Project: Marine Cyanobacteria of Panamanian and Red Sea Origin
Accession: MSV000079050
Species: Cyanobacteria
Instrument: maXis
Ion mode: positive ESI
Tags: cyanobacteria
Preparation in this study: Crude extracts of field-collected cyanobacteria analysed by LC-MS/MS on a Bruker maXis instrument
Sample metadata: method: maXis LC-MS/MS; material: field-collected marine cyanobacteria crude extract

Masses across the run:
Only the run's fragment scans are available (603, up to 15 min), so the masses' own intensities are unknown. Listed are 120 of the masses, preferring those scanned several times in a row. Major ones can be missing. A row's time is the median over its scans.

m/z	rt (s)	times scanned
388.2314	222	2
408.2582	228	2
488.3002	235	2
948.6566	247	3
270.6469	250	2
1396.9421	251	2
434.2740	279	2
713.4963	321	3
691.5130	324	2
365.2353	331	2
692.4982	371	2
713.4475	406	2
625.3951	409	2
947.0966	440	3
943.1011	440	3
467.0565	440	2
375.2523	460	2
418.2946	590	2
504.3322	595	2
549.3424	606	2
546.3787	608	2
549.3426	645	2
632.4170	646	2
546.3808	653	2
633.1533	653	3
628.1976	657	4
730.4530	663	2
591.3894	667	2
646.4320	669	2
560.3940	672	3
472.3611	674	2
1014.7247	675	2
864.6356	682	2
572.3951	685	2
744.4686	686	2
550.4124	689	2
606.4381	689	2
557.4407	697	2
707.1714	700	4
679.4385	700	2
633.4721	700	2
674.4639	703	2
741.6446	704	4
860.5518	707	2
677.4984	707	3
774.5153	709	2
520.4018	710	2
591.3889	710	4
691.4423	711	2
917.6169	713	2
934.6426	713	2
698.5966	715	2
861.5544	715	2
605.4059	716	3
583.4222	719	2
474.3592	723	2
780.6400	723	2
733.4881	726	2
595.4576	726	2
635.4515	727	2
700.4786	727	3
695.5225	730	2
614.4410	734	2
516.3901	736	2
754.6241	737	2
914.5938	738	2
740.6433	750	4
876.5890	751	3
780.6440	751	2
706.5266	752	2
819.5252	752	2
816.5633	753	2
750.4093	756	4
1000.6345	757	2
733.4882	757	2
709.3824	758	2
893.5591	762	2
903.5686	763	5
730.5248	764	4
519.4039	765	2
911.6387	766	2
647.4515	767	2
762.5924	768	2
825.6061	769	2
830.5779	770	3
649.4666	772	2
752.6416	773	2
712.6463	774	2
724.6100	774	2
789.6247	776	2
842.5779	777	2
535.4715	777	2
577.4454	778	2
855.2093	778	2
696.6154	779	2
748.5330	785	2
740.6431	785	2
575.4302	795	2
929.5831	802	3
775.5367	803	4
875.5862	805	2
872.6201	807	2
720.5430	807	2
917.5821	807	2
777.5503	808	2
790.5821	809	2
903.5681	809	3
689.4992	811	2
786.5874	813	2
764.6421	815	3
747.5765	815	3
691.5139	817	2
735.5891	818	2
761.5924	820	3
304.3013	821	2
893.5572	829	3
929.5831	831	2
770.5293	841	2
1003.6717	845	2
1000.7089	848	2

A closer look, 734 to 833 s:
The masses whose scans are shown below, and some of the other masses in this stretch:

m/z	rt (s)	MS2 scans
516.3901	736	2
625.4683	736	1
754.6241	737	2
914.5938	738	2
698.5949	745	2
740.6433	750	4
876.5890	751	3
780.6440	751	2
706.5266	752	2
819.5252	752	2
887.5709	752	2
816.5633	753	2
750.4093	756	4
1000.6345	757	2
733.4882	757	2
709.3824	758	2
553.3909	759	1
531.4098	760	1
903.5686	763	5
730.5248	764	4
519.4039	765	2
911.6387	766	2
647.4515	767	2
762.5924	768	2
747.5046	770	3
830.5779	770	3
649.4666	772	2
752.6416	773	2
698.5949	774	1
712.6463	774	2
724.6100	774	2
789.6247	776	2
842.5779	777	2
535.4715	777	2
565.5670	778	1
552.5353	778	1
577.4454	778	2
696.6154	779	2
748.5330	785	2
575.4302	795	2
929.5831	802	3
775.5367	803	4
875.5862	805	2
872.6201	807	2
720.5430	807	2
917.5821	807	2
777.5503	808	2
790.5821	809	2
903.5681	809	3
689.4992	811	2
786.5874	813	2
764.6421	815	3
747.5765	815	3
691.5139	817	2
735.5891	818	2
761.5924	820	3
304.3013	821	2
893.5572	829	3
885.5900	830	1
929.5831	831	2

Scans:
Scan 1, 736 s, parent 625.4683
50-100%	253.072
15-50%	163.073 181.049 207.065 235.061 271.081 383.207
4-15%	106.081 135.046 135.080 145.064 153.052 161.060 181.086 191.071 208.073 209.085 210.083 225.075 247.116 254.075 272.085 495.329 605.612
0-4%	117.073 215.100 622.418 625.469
Tentative composition C36H65O8+.
Peaks:
- m/z 135.046 C8H7O2+
- m/z 135.080 C9H11O+
- m/z 145.064 C10H9O+
- m/z 161.060 C10H9O2+
- m/z 181.049 C9H9O4+
- m/z 181.086 C10H13O3+
- m/z 191.071 C11H11O3+
- m/z 207.065 C11H11O4+
- m/z 225.075 C11H13O5+
- m/z 235.061 C12H11O5+
- m/z 247.116 C11H19O6+
- m/z 253.072 C12H13O6+
- m/z 271.081 C12H15O7+
- m/z 383.207 C20H31O7+
- m/z 495.329 C28H47O7+
- m/z 625.469 C36H65O8+ (precursor)

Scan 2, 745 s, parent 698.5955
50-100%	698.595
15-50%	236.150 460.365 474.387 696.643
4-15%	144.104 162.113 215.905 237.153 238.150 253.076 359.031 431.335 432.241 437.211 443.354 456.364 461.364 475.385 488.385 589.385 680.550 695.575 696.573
Tentative composition C41H80NO7+.

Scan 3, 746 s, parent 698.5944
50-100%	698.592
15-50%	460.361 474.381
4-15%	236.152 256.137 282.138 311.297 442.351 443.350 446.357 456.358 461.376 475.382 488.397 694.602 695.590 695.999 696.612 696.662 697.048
C41H80NO7+; most likely C41H79NO7 as [M+H]+. No structure assigned. Likely class: Glycerolipids.
Peaks:
- m/z 256.137 C9H22NO7+
- m/z 311.297 C20H39O2+
- m/z 442.351 C25H48NO5+
- m/z 460.361 C25H50NO6+
- m/z 474.381 C26H52NO6+
- m/z 488.397 C27H54NO6+
- m/z 698.592 C41H80NO7+ (precursor)

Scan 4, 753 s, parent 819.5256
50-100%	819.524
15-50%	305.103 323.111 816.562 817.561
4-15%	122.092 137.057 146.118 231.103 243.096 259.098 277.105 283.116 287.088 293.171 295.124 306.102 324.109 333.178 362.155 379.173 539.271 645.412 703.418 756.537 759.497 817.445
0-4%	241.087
C44H76NaO12+; most likely C44H76O12 as [M+Na]+. No structure assigned.
Peaks:
- m/z 137.057 C6H10NaO2+
- m/z 231.103 C14H15O3+
- m/z 241.087 C15H13O3+
- m/z 243.096 C13H16NaO3+
- m/z 259.098 C15H15O4+
- m/z 293.171 C15H26NaO4+
- m/z 645.412 C32H62NaO11+
- m/z 759.497 C42H72NaO10+ (loss of C2H4O2)
- m/z 819.524 C44H76NaO12+ (precursor)

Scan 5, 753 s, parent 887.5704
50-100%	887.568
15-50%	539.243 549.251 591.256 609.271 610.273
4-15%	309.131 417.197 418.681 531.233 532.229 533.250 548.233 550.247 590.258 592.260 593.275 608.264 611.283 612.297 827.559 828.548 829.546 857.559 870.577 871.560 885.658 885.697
Tentative composition C55H75N4O6+. Likely class: Tetrapyrroles and derivatives.
Peaks:
- m/z 539.243 C34H35O6+
- m/z 549.251 C33H33N4O4+
- m/z 590.258 C37H36NO6+
- m/z 593.275 C35H37N4O5+
- m/z 609.271 C35H37N4O6+
- m/z 611.283 C35H39N4O6+
- m/z 857.559 C54H73N4O5+ (loss of CH2O)
- m/z 887.568 C55H75N4O6+ (precursor)
Candidates for C55H74N4O6 [M+H]+, with the chance of each:
- Bacteriochlorophyll B, CC=C1c2cc3[nH]c4c(c3C)C(=O)C(C(=O)OC)c4c3nc(cc4[nH]c(cc(n2)C1C)c(C(C)=O)c4C)C(C)C3CCC(=O)OCC=C(C)CCCC(C)CCCC(C)CCCC(C)C: 0.14
- C=Cc1c(C)c2cc3nc(c4c5[nH]c(cc6nc(cc1[nH]2)C(CO)=C6CC)c(C)c5C(O)=C4C(=O)OC)C(CCC(=O)OCC=C(C)CCCC(C)CCCC(C)CCCC(C)C)C3C: 0.04
- other: 0.82

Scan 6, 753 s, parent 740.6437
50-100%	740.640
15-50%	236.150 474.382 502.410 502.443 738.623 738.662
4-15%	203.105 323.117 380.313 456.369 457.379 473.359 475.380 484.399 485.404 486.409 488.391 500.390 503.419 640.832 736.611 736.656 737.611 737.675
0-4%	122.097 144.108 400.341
C44H86NO7+; most likely C44H85NO7 as [M+H]+. No structure assigned. Likely class: Glycerolipids.
Peaks:
- m/z 122.097 C8H12N+
- m/z 203.105 C13H15O2+
- m/z 236.150 C10H22NO5+
- m/z 380.313 C23H42NO3+
- m/z 400.341 C23H46NO4+
- m/z 456.369 C26H50NO5+
- m/z 474.382 C26H52NO6+
- m/z 484.399 C28H54NO5+
- m/z 488.391 C27H54NO6+
- m/z 500.390 C28H54NO6+
- m/z 502.410 C28H56NO6+
- m/z 502.443 C29H60NO5+
- m/z 740.640 C44H86NO7+ (precursor)

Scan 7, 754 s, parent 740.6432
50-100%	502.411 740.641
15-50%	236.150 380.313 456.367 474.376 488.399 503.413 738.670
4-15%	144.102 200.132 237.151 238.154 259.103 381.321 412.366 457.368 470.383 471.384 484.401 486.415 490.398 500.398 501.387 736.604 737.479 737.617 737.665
C44H86NO7+; most likely C44H85NO7 as [M+H]+. No structure assigned. Likely class: Glycerolipids.
Peaks:
- m/z 144.102 C7H14NO2+
- m/z 236.150 C10H22NO5+
- m/z 380.313 C23H42NO3+
- m/z 456.367 C26H50NO5+
- m/z 470.383 C27H52NO5+
- m/z 474.376 C26H52NO6+
- m/z 484.401 C28H54NO5+
- m/z 486.415 C28H56NO5+
- m/z 488.399 C27H54NO6+
- m/z 500.398 C28H54NO6+
- m/z 502.411 C28H56NO6+
- m/z 740.641 C44H86NO7+ (precursor)

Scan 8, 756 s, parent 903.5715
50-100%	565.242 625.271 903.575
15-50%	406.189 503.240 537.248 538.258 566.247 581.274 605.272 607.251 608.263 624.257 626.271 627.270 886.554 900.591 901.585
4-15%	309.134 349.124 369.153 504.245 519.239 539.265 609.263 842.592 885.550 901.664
[M+H]+ of C55H74N4O7; a weak lead is C=Cc1c(C)c2cc3nc(c4c5nc(cc6[nH]c(cc1[nH]2)c(C)c6CC)C(C)=C5C(=O)OC4(O)C(=O)OC)C(CCC(=O)OCC=C(C)CCCC(C)CCCC(C)CCCC(C)C)C3C or something close to it. A better scan would help confirm this.
Peaks:
- m/z 349.124 C25H17O2+
- m/z 504.245 C29H34N3O5+
- m/z 537.248 C32H33N4O4+
- m/z 565.242 C33H33N4O5+
- m/z 581.274 C34H37N4O5+
- m/z 605.272 C36H37N4O5+
- m/z 608.263 C37H38NO7+
- m/z 609.263 C36H37N2O7+
- m/z 625.271 C35H37N4O7+
- m/z 885.550 C55H73N4O6+ (loss of H2O)

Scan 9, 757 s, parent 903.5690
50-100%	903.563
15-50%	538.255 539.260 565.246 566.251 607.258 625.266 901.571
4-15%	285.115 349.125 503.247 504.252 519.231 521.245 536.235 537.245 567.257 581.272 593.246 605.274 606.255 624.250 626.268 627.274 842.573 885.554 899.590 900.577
[M+H]+ of C55H74N4O7; a weak lead is C=Cc1c(C)c2cc3nc(c4c5nc(cc6[nH]c(cc1[nH]2)c(C)c6CC)C(C)=C5C(=O)OC4(O)C(=O)OC)C(CCC(=O)OCC=C(C)CCCC(C)CCCC(C)CCCC(C)C)C3C or something close to it. A better scan would help confirm this.
Peaks:
- m/z 519.231 C33H31N2O4+
- m/z 536.235 C29H34N3O7+
- m/z 565.246 C33H33N4O5+
- m/z 566.251 C35H36NO6+
- m/z 593.246 C34H33N4O6+
- m/z 605.274 C36H37N4O5+
- m/z 607.258 C35H35N4O6+
- m/z 625.266 C35H37N4O7+
- m/z 885.554 C55H73N4O6+ (loss of H2O)
- m/z 903.563 C55H75N4O7+ (precursor)

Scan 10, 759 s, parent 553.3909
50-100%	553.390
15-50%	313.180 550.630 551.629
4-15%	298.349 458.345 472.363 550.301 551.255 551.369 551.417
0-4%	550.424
Tentative composition C30H58NaO5S+.

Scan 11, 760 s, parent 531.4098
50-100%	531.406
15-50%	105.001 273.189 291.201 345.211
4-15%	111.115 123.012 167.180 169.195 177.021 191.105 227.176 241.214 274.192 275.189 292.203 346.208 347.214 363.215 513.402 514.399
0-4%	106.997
C30H59O5S+; most likely C30H58O5S as [M+H]+. No structure assigned. Likely class: Carboxylic acids and derivatives.
Peaks:
- m/z 105.001 C3H5O2S+
- m/z 111.115 C8H15+
- m/z 123.012 C3H7O3S+
- m/z 167.180 C12H23+
- m/z 169.195 C12H25+
- m/z 177.021 C6H9O4S+
- m/z 191.105 C12H15O2+
- m/z 241.214 C15H29O2+
- m/z 273.189 C15H29O2S+
- m/z 291.201 C15H31O3S+
- m/z 345.211 C18H33O4S+
- m/z 513.402 C30H57O4S+ (loss of H2O)
- m/z 531.406 C30H59O5S+ (precursor)
Candidates for C30H58O5S [M+H]+, with the chance of each:
- Didodecyl 3,3'-sulphinylbispropionate, CCCCCCCCCCCCOC(=O)CC[S+]([O-])CCC(=O)OCCCCCCCCCCCC: 0.15
- CCCCCCCCCCCCOC(=O)CCSCCC(=O)OCCCCCCC(O)CCCCC: 0.12
- CCCCCCCCCCCCOC(=O)CCSCCC(=O)OCCCCCCCCCCCCO (in silico): 0.11
- other: 0.62

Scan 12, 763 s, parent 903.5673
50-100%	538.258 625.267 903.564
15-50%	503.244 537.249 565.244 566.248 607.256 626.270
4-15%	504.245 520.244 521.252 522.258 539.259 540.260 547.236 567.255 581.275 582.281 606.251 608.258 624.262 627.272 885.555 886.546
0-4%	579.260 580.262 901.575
[M+H]+ of C55H74N4O7; a weak lead is C=Cc1c(C)c2cc3nc(c4c5nc(cc6[nH]c(cc1[nH]2)c(C)c6CC)C(C)=C5C(=O)OC4(O)C(=O)OC)C(CCC(=O)OCC=C(C)CCCC(C)CCCC(C)CCCC(C)C)C3C or something close to it. A better scan would help confirm this.
Peaks:
- m/z 537.249 C32H33N4O4+
- m/z 547.236 C33H31N4O4+
- m/z 565.244 C33H33N4O5+
- m/z 566.248 C35H36NO6+
- m/z 579.260 C34H35N4O5+
- m/z 581.275 C34H37N4O5+
- m/z 582.281 C36H40NO6+
- m/z 606.251 C37H36NO7+
- m/z 607.256 C35H35N4O6+
- m/z 625.267 C35H37N4O7+
- m/z 885.555 C55H73N4O6+ (loss of H2O)
- m/z 886.546 C55H72N3O7+ (loss of NH3)
- m/z 903.564 C55H75N4O7+ (precursor)

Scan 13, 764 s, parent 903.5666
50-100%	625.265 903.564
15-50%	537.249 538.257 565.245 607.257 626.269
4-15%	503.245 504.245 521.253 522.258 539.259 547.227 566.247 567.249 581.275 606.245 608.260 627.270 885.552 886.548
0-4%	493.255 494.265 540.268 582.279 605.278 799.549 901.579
[M+H]+ of C55H74N4O7; a weak lead is C=Cc1c(C)c2cc3nc(c4c5nc(cc6[nH]c(cc1[nH]2)c(C)c6CC)C(C)=C5C(=O)OC4(O)C(=O)OC)C(CCC(=O)OCC=C(C)CCCC(C)CCCC(C)CCCC(C)C)C3C or something close to it. A better scan would help confirm this.
Peaks:
- m/z 504.245 C29H34N3O5+
- m/z 522.258 C29H36N3O6+
- m/z 537.249 C32H33N4O4+
- m/z 547.227 C34H31N2O5+
- m/z 565.245 C33H33N4O5+
- m/z 581.275 C34H37N4O5+
- m/z 605.278 C36H37N4O5+
- m/z 606.245 C37H36NO7+
- m/z 607.257 C35H35N4O6+
- m/z 625.265 C35H37N4O7+
- m/z 885.552 C55H73N4O6+ (loss of H2O)
- m/z 903.564 C55H75N4O7+ (precursor)

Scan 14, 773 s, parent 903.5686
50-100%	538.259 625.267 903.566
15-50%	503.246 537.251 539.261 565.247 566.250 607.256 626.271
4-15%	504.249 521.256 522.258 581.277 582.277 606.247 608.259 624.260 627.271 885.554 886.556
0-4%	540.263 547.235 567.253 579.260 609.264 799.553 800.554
[M+H]+ of C55H74N4O7; a weak lead is C=Cc1c(C)c2cc3nc(c4c5nc(cc6[nH]c(cc1[nH]2)c(C)c6CC)C(C)=C5C(=O)OC4(O)C(=O)OC)C(CCC(=O)OCC=C(C)CCCC(C)CCCC(C)CCCC(C)C)C3C or something close to it. A better scan would help confirm this.
Peaks:
- m/z 537.251 C32H33N4O4+
- m/z 547.235 C33H31N4O4+
- m/z 565.247 C33H33N4O5+
- m/z 581.277 C34H37N4O5+
- m/z 606.247 C37H36NO7+
- m/z 607.256 C35H35N4O6+
- m/z 625.267 C35H37N4O7+
- m/z 885.554 C55H73N4O6+ (loss of H2O)
- m/z 903.566 C55H75N4O7+ (precursor)

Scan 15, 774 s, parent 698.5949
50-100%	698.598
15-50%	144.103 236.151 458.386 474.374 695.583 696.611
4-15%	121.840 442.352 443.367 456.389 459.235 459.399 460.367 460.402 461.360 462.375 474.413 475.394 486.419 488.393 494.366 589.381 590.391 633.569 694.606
Tentative composition C41H80NO7+.
Peaks:
- m/z 144.103 C7H14NO2+
- m/z 236.151 C10H22NO5+
- m/z 442.352 C25H48NO5+
- m/z 458.386 C26H52NO5+
- m/z 459.399 C27H55O5+
- m/z 460.367 C25H50NO6+
- m/z 460.402 C26H54NO5+
- m/z 462.375 C25H52NO6+
- m/z 474.374 C26H52NO6+
- m/z 474.413 C27H56NO5+
- m/z 486.419 C28H56NO5+
- m/z 488.393 C27H54NO6+
- m/z 633.569 C37H77O7+ (loss of C4H3N)
- m/z 698.598 C41H80NO7+ (precursor)

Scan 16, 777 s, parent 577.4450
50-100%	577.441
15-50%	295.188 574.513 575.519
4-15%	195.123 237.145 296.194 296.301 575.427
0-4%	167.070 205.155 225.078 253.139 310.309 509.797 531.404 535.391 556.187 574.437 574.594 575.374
Tentative composition C35H61O6+. A better scan would help confirm this.

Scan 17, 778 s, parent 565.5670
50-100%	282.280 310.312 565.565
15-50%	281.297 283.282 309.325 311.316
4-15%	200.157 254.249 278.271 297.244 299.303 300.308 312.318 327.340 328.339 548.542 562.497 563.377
[M+H]+ of C36H72N2O2; probably N-[2-(hexadecanoylamino)ethyl]octadecanamide, CCCCCCCCCCCCCCCCCC(=O)NCCNC(=O)CCCCCCCCCCCCCCC or a near isomer.
Peaks:
- m/z 254.249 C16H32NO+
- m/z 281.297 C18H37N2+
- m/z 282.280 C18H36NO+
- m/z 299.303 C18H39N2O+
- m/z 309.325 C20H41N2+
- m/z 310.312 C20H40NO+
- m/z 327.340 C20H43N2O+
- m/z 548.542 C36H70NO2+ (loss of NH3)
- m/z 565.565 C36H73N2O2+ (precursor)

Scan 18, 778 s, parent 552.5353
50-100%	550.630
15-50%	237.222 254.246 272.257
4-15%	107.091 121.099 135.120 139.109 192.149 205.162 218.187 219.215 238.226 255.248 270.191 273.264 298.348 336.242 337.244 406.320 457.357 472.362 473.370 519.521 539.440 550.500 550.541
Tentative composition C35H70NO3+.

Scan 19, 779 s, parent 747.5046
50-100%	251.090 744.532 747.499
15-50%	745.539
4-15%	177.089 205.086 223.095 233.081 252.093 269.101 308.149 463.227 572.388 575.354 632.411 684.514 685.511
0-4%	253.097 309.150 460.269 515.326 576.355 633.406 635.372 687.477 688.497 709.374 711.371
Tentative composition C41H72NaO10+.

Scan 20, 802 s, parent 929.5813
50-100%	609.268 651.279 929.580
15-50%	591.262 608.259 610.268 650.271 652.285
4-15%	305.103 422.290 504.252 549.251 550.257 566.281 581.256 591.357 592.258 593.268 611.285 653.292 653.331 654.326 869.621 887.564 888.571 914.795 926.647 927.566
Tentative composition C57H77N4O7+.
Peaks:
- m/z 549.251 C33H33N4O4+
- m/z 581.256 C36H37O7+
- m/z 591.262 C35H35N4O5+
- m/z 608.259 C37H38NO7+
- m/z 609.268 C35H37N4O6+
- m/z 651.279 C37H39N4O7+
- m/z 653.292 C37H41N4O7+
- m/z 887.564 C55H75N4O6+ (loss of C2H2O)
- m/z 929.580 C57H77N4O7+ (precursor)

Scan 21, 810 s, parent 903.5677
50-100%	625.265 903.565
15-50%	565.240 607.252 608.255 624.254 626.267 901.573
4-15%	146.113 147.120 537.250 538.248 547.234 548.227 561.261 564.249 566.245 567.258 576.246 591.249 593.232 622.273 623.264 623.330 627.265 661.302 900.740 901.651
Tentative composition C55H75N4O7+. The call may need more than this one scan.
Peaks:
- m/z 537.250 C32H33N4O4+
- m/z 547.234 C33H31N4O4+
- m/z 564.249 C34H34N3O5+
- m/z 565.240 C33H33N4O5+
- m/z 567.258 C33H35N4O5+
- m/z 576.246 C35H34N3O5+
- m/z 591.249 C36H35N2O6+
- m/z 593.232 C35H33N2O7+
- m/z 607.252 C35H35N4O6+
- m/z 622.273 C38H40NO7+
- m/z 625.265 C35H37N4O7+
- m/z 661.302 C39H41N4O6+
- m/z 903.565 C55H75N4O7+ (precursor)

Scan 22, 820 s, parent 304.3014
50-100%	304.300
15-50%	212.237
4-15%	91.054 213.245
[M]+ of C21H38N: Benzododecinium, CCCCCCCCCCCC[N+](C)(C)Cc1ccccc1, or an isomer much like it. Likely class: Benzene and substituted derivatives.
Peaks:
- m/z 91.054 C7H7+
- m/z 212.237 C14H30N+ (loss of C7H8)
- m/z 304.300 C21H38N+ (precursor)

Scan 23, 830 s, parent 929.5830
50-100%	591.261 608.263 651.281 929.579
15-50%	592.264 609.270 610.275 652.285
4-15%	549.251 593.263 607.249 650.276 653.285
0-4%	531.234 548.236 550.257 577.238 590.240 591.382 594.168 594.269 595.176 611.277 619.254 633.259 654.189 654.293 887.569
Tentative composition C57H77N4O7+.
Peaks:
- m/z 549.251 C33H33N4O4+
- m/z 591.261 C35H35N4O5+
- m/z 608.263 C37H38NO7+
- m/z 609.270 C35H37N4O6+
- m/z 651.281 C37H39N4O7+
- m/z 929.579 C57H77N4O7+ (precursor)

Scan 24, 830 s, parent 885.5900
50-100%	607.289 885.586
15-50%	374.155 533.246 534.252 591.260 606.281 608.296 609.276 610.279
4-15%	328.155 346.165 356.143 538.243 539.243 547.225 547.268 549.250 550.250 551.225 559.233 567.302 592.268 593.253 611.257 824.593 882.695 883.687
Tentative composition C56H77N4O5+. A better scan would help confirm this.
Peaks:
- m/z 328.155 C19H22NO4+
- m/z 346.165 C19H24NO5+
- m/z 374.155 C27H20NO+
- m/z 533.246 C34H33N2O4+
- m/z 547.225 C34H31N2O5+
- m/z 547.268 C34H35N4O3+
- m/z 549.250 C33H33N4O4+
- m/z 551.225 C32H31N4O5+
- m/z 559.233 C34H31N4O4+
- m/z 591.260 C35H35N4O5+
- m/z 607.289 C36H39N4O5+
- m/z 885.586 C56H77N4O5+ (precursor)
Candidates for C56H76N4O5 [M+H]+, with the chance of each:
- C=CC1=C(C)C2=NC1=CC1=NC(=CC3=C(C)C4=C(O)C(CC(=O)OC)C(=C5NC(=C2)C(C)C5CCC(=O)OCC=C(C)CCCC(C)CCCC(C)CCCC(C)C)C4=N3)C(CC)=C1C: 0.31
- other: 0.69

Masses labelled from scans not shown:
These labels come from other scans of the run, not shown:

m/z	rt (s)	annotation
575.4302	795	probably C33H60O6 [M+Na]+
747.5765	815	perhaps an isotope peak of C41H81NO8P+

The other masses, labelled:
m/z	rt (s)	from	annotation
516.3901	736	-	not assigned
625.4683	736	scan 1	tentatively C36H65O8+
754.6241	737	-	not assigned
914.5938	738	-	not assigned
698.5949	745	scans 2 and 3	probably C41H79NO7 [M+H]+
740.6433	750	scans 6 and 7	probably C44H85NO7 [M+H]+
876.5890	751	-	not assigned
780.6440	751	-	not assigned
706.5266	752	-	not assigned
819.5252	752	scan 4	probably C44H76O12 [M+Na]+
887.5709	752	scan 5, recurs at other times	tentatively C55H75N4O6+ (perhaps background, or a peak's tail)
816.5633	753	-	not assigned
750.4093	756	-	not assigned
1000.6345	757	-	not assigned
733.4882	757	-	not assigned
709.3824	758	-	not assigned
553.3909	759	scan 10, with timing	probably [M+Na]+ of the molecule that gives 531.4098 (C30H58O5S)
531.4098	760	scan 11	probably C30H58O5S [M+H]+
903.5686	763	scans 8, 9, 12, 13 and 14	tentatively C=Cc1c(C)c2cc3nc(c4c5nc(cc6[nH]c(cc1[nH]2)c(C)c6CC)C(C)=C5C(=O)OC4(O)C(=O)OC)C(CCC(=O)OCC=C(C)CCCC(C)CCCC(C)CCCC(C)C)C3C or an isomer, C55H74N4O7 [M+H]+
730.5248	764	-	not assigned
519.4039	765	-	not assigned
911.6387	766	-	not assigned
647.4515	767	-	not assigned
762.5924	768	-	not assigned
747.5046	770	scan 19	tentatively C41H72NaO10+
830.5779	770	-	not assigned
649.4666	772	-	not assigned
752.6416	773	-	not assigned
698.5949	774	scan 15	tentatively C41H80NO7+
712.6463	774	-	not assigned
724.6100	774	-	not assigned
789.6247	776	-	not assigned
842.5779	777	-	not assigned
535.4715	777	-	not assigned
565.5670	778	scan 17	likely N-[2-(hexadecanoylamino)ethyl]octadecanamide or an isomer, C36H72N2O2 [M+H]+, usually a lab contaminant
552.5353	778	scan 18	tentatively C35H70NO3+
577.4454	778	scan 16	tentatively C35H61O6+
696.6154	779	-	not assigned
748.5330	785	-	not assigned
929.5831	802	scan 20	tentatively C57H77N4O7+
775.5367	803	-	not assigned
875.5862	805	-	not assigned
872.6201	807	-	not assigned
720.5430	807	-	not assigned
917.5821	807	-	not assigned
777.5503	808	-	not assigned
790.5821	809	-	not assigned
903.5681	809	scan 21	tentatively C55H75N4O7+
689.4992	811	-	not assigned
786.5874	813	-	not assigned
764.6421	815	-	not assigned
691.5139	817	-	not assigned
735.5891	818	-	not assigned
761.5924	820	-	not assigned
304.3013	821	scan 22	Benzododecinium or an isomer, C21H38N [M]+, usually a lab contaminant
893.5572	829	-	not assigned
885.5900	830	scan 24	tentatively C56H77N4O5+
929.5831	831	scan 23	tentatively C57H77N4O7+

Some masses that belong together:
- At 760 s, 2 masses probably come from one molecule, C30H58O5S: 531.4098 [M+H]+ and 553.3909 [M+Na]+.